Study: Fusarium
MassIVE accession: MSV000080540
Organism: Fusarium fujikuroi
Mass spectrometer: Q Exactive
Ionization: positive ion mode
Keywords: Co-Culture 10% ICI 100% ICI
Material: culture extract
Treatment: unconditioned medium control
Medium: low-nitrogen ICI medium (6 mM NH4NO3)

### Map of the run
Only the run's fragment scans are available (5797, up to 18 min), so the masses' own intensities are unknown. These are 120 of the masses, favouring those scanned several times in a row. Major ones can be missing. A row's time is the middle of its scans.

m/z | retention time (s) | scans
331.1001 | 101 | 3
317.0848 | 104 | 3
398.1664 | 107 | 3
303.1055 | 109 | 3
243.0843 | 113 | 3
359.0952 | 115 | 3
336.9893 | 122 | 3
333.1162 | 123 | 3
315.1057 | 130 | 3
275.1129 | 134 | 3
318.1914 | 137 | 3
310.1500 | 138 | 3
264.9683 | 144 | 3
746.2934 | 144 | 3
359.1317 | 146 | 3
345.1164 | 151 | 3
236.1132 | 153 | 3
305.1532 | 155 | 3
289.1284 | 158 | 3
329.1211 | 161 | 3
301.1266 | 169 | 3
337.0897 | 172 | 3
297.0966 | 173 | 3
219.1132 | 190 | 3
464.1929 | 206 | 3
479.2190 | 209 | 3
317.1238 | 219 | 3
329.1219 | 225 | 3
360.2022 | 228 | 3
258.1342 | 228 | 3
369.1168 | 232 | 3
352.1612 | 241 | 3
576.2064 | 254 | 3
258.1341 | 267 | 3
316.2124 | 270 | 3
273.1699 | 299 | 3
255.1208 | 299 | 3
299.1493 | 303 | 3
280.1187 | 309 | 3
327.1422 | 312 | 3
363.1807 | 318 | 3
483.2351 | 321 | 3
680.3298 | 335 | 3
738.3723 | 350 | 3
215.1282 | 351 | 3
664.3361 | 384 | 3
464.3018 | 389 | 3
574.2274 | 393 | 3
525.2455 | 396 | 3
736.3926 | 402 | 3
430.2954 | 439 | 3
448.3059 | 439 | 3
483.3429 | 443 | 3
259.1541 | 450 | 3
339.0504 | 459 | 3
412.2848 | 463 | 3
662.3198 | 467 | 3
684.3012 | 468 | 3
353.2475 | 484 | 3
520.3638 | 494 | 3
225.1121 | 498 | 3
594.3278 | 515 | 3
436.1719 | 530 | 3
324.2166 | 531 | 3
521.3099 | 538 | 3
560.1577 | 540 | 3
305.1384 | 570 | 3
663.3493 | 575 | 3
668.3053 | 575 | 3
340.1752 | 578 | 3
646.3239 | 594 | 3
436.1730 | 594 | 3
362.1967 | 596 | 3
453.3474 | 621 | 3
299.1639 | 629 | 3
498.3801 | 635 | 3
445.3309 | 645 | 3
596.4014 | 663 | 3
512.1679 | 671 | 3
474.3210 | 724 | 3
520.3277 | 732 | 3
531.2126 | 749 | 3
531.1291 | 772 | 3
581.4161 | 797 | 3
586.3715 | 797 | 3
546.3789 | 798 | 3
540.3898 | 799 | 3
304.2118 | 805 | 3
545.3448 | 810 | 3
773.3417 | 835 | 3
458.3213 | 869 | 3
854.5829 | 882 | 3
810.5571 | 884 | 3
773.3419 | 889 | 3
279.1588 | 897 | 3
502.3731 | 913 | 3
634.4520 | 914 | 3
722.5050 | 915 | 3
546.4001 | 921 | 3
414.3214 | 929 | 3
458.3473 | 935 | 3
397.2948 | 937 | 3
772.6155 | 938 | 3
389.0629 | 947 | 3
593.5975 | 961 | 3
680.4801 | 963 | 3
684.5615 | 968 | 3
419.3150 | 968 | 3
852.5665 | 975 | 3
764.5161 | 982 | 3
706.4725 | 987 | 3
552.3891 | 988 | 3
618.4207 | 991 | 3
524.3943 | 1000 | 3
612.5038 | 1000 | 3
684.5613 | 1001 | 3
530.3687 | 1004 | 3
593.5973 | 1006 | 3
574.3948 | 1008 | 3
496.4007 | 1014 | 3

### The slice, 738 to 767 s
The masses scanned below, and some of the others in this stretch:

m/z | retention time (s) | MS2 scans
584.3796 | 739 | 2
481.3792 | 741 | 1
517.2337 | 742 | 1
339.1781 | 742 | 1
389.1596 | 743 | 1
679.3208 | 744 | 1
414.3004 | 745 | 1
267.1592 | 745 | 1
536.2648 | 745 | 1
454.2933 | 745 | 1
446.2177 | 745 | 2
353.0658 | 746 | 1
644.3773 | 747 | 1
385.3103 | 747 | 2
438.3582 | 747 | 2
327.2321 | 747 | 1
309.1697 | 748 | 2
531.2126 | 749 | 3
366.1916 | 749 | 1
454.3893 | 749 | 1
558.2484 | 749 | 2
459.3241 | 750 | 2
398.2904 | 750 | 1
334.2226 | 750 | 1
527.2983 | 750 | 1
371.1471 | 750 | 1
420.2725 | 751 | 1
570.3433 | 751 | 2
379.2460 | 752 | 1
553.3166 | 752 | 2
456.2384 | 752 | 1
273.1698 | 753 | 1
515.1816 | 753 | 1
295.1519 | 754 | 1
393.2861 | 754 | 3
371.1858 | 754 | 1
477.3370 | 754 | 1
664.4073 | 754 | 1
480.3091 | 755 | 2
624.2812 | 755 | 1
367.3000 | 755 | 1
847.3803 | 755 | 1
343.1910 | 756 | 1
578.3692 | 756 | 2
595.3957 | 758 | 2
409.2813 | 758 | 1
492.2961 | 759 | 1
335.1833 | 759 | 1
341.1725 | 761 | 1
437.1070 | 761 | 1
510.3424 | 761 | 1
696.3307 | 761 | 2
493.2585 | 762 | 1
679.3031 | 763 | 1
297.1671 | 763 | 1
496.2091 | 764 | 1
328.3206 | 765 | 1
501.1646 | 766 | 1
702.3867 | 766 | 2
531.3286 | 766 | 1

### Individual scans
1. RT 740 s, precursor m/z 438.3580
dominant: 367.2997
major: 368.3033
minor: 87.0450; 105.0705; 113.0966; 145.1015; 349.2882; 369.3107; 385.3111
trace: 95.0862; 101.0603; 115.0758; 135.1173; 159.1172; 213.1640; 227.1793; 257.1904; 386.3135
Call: Assigned ions: 385.3111 C26H41O2+, 367.2997 C26H39O+, 105.0705 C8H9+. [M+NH4]+ of C26H44O4; a weak lead is CCC(=O)CCC(C)C1CCC2C3C(O)CC4CC(O)CCC4(C)C3CC(O)C12C or something close to it. (p = 0.50). Likely class: Steroids and steroid derivatives.
Candidates for C26H44O4 [M+NH4]+, with the chance of each: CCC(=O)CCC(C)C1CCC2C3C(O)CC4CC(O)CCC4(C)C3CC(O)C12C 0.26 | not listed 0.74

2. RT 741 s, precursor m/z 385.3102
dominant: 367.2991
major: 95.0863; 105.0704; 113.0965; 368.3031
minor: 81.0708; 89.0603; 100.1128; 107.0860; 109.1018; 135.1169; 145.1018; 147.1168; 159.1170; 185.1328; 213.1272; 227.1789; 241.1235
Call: Comes out with scan 1, and together they fit one molecule, C26H44O4, as [M+NH4]+ there and [M+H-2H2O]+ here. So this ion is probably C26H41O2+.

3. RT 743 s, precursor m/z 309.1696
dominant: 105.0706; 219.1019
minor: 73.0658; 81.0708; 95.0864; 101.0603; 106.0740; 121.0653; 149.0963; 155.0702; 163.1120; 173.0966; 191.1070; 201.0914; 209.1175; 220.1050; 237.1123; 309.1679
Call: Fragment formulas: 219.1019 C13H15O3+, 191.1070 C12H15O2+, 105.0706 C8H9+. C17H25O5+; most likely C17H24O5 as [M+H]+. No structure assigned. (p = 0.78)

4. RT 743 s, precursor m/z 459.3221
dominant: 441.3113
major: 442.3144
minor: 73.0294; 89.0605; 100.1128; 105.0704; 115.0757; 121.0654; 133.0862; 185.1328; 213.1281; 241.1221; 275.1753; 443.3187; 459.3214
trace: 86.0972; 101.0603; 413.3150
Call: Neutral losses: H2O to 441.3113. Small ions: 121.0654 C8H9O+, 105.0704 C8H9+, 100.1128 C6H14N+, 89.0605 C4H9O2+, 73.0294 C3H5O2+.

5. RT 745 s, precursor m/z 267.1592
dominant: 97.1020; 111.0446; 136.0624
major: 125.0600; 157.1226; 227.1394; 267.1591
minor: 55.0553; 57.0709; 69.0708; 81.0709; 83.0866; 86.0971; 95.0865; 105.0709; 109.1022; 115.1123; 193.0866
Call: Small ions: 115.1123 C7H15O+, 111.0446 C6H7O2+, 97.1020 C7H13+, 86.0971 C5H12N+, 55.0553 C4H7+. Possible markers: 86.0971 (leucine or isoleucine immonium).

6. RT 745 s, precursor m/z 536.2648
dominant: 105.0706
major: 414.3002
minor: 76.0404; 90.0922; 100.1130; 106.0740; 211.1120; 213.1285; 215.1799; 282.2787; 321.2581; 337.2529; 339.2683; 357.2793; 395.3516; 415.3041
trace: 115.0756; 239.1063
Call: Small ions: 105.0706 C8H9+, 100.1130 C6H14N+, 90.0922 C4H12NO+, 76.0404 C2H6NO2+.

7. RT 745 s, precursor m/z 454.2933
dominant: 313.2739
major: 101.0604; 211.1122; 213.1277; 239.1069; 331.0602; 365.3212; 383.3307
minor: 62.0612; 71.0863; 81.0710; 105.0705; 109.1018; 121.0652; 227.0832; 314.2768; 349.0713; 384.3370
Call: Peaks explained: 313.2739 C19H37O3+, 213.1277 C15H17O+, 211.1122 C15H15O+. LPE 16:0, C21H44NO7P, [M+H]+; lysophosphatidylethanolamine by its class-specific fragments.

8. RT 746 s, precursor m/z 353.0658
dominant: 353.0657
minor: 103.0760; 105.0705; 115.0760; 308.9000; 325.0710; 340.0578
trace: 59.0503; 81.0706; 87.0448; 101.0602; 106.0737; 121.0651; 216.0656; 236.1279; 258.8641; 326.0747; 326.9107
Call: Neutral losses: CO to 325.0710. Small ions: 115.0760 C6H11O2+, 105.0705 C8H9+, 103.0760 C5H11O2+, 101.0602 C5H9O2+, 59.0503 C3H7O+.

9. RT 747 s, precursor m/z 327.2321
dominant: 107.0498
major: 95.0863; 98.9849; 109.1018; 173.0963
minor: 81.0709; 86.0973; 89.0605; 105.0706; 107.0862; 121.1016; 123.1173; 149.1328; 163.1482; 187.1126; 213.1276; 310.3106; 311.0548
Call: Small ions: 123.1173 C9H15+, 121.1016 C9H13+, 109.1018 C8H13+, 107.0498 C7H7O+, 95.0863 C7H11+.

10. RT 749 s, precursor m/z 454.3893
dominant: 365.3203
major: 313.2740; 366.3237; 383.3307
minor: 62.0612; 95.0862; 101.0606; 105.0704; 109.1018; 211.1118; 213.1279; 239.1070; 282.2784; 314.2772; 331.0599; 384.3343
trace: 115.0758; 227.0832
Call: Fragment formulas: 383.3307 C27H43O+, 365.3203 C27H41+, 313.2740 C19H37O3+, 213.1279 C15H17O+. C27H52NO4+; most likely C27H48O4 as [M+NH4]+. No structure assigned. (p = 0.88).
Candidates for C27H48O4 [M+NH4]+, with the chance of each: Cholestane-3,7,12,25-tetrol, CC(CCCC(C)(C)O)C1CCC2C3C(O)CC4CC(O)CCC4(C)C3CC(O)C12C 0.16 | 5beta-cholestane-3alpha,7alpha,12alpha,24-tetrol, CC(C)C(O)CCC(C)C1CCC2C3C(O)CC4CC(O)CCC4(C)C3CC(O)C12C 0.06 | 5beta-cholestane-3alpha,7alpha,12alpha,26-tetrol, CC(CO)CCCC(C)C1CCC2C3C(O)CC4CC(O)CCC4(C)C3CC(O)C12C 0.05 | 5beta-Cholestane-3alpha,7alpha,12alpha,23-tetrol, CC(C)CC(O)CC(C)C1CCC2C3C(O)CC4CC(O)CCC4(C)C3CC(O)C12C 0.03 | not listed 0.70

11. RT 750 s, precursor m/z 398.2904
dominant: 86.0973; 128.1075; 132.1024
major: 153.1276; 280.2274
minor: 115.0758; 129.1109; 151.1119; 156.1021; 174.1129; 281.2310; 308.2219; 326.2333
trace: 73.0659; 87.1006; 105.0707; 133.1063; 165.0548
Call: Fragment formulas: 132.1024 C6H14NO2+, 128.1075 C7H14NO+, 86.0973 C5H12N+. C22H40NO5+; most likely C22H39NO5 as [M+H]+. No structure assigned. (p = 0.78) Likely class: Carboxylic acids and derivatives.

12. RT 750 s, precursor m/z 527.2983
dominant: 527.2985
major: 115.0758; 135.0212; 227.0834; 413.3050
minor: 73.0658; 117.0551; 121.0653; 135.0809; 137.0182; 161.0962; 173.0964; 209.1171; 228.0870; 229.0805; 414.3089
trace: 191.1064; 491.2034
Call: Small ions: 117.0551 C5H9O3+, 73.0658 C4H9O+.

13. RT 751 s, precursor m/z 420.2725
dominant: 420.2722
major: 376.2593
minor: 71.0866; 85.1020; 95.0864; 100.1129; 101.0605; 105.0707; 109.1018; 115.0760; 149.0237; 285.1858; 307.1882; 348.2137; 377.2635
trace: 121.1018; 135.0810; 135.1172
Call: Appears at about the same time as scan 11, and the two masses fit one molecule, C22H39NO5, as [M+H]+ there and [M+Na]+ here. From this scan alone: Small ions: 115.0760 C6H11O2+, 105.0707 C8H9+, 101.0605 C5H9O2+, 100.1129 C6H14N+, 71.0866 C5H11+.

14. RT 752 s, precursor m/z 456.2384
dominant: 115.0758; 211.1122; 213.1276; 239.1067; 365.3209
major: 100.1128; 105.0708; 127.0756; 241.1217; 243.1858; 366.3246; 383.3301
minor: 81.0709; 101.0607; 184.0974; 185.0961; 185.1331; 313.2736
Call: Peaks explained: 239.1067 C16H15O2+, 213.1276 C15H17O+, 211.1122 C15H15O+, 115.0758 C6H11O2+. Best ion formula, uncertain: C26H34NO6+. (p = 0.59).
Candidates for C26H33NO6 [M+H]+, with the chance of each: Erythroskyrin, CC1CC2OC(C=CC=CC=CC=CC=CC(O)=C3C(=O)C(C(C)C)N(C)C3=O)C(O)C2O1 0.19 | not listed 0.81

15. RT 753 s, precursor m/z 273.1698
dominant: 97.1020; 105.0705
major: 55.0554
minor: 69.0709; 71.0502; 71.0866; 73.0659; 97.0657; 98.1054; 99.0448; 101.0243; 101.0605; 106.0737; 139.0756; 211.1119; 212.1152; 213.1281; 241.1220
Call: Assigned product ions: 105.0705 C8H9+, 101.0605 C5H9O2+, 97.1020 C7H13+, 73.0659 C4H9O+, 69.0709 C5H9+, 55.0554 C4H7+. Best ion formula, uncertain: C14H25O5+. (p = 0.65)

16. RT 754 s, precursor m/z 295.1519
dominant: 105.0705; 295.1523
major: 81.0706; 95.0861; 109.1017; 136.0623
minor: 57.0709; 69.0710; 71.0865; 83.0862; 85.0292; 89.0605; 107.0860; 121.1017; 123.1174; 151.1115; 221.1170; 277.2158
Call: Best ion formula, uncertain: C14H24NaO5+. This ion alone may not settle the call. (p = 0.76)

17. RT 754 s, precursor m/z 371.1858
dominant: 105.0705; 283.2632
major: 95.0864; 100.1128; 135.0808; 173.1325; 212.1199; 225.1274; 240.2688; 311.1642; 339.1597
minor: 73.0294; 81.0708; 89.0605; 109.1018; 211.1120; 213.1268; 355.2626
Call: Peaks explained: 225.1274 C16H17O+, 105.0705 C8H9+. C22H27O5+; most likely C22H26O5 as [M+H]+. No structure assigned. (p = 0.94)

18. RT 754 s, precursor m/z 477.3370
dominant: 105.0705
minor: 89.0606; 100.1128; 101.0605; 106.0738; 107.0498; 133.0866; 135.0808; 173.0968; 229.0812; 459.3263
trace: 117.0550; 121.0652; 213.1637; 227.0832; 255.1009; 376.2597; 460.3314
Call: Peaks explained: 459.3263 C32H43O2+, 173.0968 C12H13O+, 135.0808 C9H11O+, 107.0498 C7H7O+, 105.0705 C8H9+, 101.0605 C5H9O2+. C32H45O3+; most likely C32H48O5 as [M+H-2H2O]+. No structure assigned. (p = 0.76).
Candidates for C32H48O5 [M+H-2H2O]+, with the chance of each: Cc1ccc(COC(=O)CCC(C)C2CCC3C4C(O)CC5CC(O)CCC5(C)C4CC(O)C23C)cc1 0.14 | CC(CCC(=O)OCCc1ccccc1)C1CCC2C3C(O)CC4CC(O)CCC4(C)C3CC(O)C12C (in silico) 0.07 | not listed 0.79

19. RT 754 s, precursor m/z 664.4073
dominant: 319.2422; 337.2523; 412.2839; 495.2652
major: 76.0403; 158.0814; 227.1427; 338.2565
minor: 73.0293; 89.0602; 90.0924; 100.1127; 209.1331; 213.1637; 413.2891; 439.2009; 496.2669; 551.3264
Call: Small ions: 100.1127 C6H14N+, 90.0924 C4H12NO+, 89.0602 C4H9O2+, 76.0403 C2H6NO2+, 73.0293 C3H5O2+.

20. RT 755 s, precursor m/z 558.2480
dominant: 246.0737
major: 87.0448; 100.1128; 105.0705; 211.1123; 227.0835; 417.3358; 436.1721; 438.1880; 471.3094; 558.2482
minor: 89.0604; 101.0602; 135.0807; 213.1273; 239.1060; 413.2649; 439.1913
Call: Ranked ion formulas (unconfirmed): C26H41NO10P+, score 0.15. Small ions: 105.0705 C8H9+, 100.1128 C6H14N+, 89.0604 C4H9O2+, 87.0448 C4H7O2+. Possible markers: 89.0604 (polyethylene glycol unit).

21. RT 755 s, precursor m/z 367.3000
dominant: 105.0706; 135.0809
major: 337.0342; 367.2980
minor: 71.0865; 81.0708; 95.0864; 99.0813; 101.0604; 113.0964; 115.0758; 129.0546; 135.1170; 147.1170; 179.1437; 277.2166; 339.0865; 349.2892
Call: Best ion formula, uncertain: C26H39O+. This ion alone may not settle the call. (p = 0.89)

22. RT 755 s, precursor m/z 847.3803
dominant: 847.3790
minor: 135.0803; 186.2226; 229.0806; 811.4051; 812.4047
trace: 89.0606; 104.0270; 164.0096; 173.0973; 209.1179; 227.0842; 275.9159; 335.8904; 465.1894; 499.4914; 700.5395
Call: Neutral losses: HCl to 811.4051. Small ions: 89.0606 C4H9O2+.

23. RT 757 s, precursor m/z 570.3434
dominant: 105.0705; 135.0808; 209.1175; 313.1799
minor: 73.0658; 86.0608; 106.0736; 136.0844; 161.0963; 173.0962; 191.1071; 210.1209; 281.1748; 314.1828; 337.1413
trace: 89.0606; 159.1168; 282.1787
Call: Small ions: 105.0705 C8H9+, 86.0608 C4H8NO+, 73.0658 C4H9O+.

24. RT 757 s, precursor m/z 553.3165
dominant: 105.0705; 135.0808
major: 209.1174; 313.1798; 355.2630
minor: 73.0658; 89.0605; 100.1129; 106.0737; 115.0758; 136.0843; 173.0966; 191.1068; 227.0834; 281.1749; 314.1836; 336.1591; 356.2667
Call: Small ions: 105.0705 C8H9+, 100.1129 C6H14N+, 89.0605 C4H9O2+, 73.0658 C4H9O+.

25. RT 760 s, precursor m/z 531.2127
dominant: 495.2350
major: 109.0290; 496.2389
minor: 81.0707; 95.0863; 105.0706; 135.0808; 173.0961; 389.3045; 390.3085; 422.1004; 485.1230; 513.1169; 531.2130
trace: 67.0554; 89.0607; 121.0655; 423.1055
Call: Best ion formula, uncertain: C30H36KO6+. This ion alone may not settle the call.

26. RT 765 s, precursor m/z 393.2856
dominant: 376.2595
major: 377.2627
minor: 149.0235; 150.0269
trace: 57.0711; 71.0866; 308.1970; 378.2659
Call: Fragment formulas: 376.2595 C21H34N3O3+, 149.0235 C8H5O3+, 71.0866 C5H11+. Best ion formula, uncertain: C21H37N4O3+. (p = 0.64).
Candidates for C21H33N3O3 [M+NH4]+, with the chance of each: CC(C)(C)C(=O)Nc1cc(NC(=O)C(C)(C)C)cc(NC(=O)C(C)(C)C)c1 0.25 | not listed 0.75

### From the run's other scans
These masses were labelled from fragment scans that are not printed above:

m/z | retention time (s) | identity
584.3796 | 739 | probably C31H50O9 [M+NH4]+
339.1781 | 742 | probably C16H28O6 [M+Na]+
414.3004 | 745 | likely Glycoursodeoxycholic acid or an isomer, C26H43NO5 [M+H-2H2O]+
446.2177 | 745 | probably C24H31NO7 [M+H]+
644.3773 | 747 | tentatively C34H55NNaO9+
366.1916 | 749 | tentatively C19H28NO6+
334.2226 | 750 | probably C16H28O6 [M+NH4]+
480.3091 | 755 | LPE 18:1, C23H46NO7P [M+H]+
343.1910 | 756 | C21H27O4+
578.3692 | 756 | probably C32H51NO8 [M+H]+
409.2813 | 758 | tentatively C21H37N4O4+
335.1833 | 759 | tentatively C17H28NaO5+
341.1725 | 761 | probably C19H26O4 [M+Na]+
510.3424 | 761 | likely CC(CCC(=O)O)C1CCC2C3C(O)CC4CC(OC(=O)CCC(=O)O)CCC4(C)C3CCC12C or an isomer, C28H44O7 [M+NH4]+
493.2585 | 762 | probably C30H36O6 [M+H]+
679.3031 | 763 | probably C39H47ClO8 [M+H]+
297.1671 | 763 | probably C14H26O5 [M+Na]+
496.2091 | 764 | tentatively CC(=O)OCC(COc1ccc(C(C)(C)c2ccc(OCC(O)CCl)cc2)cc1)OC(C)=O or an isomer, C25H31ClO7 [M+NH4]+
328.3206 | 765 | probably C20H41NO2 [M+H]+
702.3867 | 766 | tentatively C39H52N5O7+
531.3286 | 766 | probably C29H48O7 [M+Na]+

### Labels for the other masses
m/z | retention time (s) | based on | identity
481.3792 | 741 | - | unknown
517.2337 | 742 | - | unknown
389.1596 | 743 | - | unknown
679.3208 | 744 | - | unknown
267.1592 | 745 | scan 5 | unknown
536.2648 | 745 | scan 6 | unknown
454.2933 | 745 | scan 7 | LPE 16:0, C21H44NO7P [M+H]+
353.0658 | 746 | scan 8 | unknown
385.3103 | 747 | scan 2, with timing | probably [M+H-2H2O]+ of the molecule that gives 438.3582 (C26H44O4)
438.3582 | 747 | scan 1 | tentatively CCC(=O)CCC(C)C1CCC2C3C(O)CC4CC(O)CCC4(C)C3CC(O)C12C or an isomer, C26H44O4 [M+NH4]+
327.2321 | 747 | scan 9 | unknown
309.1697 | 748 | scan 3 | probably C17H24O5 [M+H]+
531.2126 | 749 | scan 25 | tentatively C30H36KO6+
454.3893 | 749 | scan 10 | probably C27H48O4 [M+NH4]+
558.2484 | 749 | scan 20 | unknown
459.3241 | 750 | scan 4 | unknown
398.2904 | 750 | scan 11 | probably C22H39NO5 [M+H]+
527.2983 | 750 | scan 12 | unknown
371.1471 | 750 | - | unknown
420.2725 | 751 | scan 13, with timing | probably [M+Na]+ of the molecule that gives 398.2904 (C22H39NO5)
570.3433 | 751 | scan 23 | unknown
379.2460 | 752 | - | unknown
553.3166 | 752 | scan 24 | unknown
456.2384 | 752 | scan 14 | tentatively C26H34NO6+
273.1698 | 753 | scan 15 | tentatively C14H25O5+
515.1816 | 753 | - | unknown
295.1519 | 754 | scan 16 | tentatively C14H24NaO5+
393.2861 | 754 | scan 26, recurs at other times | tentatively C21H37N4O3+ (perhaps background, or a peak's tail)
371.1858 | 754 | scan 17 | probably C22H26O5 [M+H]+
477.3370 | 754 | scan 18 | probably C32H48O5 [M+H-2H2O]+
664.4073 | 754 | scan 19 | unknown
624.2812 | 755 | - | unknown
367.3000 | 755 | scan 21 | tentatively C26H39O+
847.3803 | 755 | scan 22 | unknown
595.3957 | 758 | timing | probably [M+NH4]+ of the molecule that gives 578.3692 (C32H51NO8)
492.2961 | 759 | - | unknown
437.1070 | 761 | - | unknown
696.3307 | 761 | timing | probably [M+NH4]+ of the molecule that gives 679.3031 (C39H47ClO8)
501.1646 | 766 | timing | probably [M+Na]+ of the molecule that gives 496.2091 (C25H31ClO7)

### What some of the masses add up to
- At 747 s, 2 masses probably come from one molecule, tentatively CCC(=O)CCC(C)C1CCC2C3C(O)CC4CC(O)CCC4(C)C3CC(O)C12C or an isomer (C26H44O4): 438.3582 [M+NH4]+ and 385.3103 [M+H-2H2O]+.
- At 750 s, 2 masses probably come from one molecule, C22H39NO5: 398.2904 [M+H]+ and 420.2725 [M+Na]+.
- At 756 s, 2 masses probably come from one molecule, C32H51NO8: 578.3692 [M+H]+ and 595.3957 [M+NH4]+.
- At 763 s, 2 masses probably come from one molecule, C39H47ClO8: 679.3031 [M+H]+ and 696.3307 [M+NH4]+.
- At 764 s, 2 masses probably come from one molecule, tentatively CC(=O)OCC(COc1ccc(C(C)(C)c2ccc(OCC(O)CCl)cc2)cc1)OC(C)=O or an isomer (C25H31ClO7): 496.2091 [M+NH4]+ and 501.1646 [M+Na]+.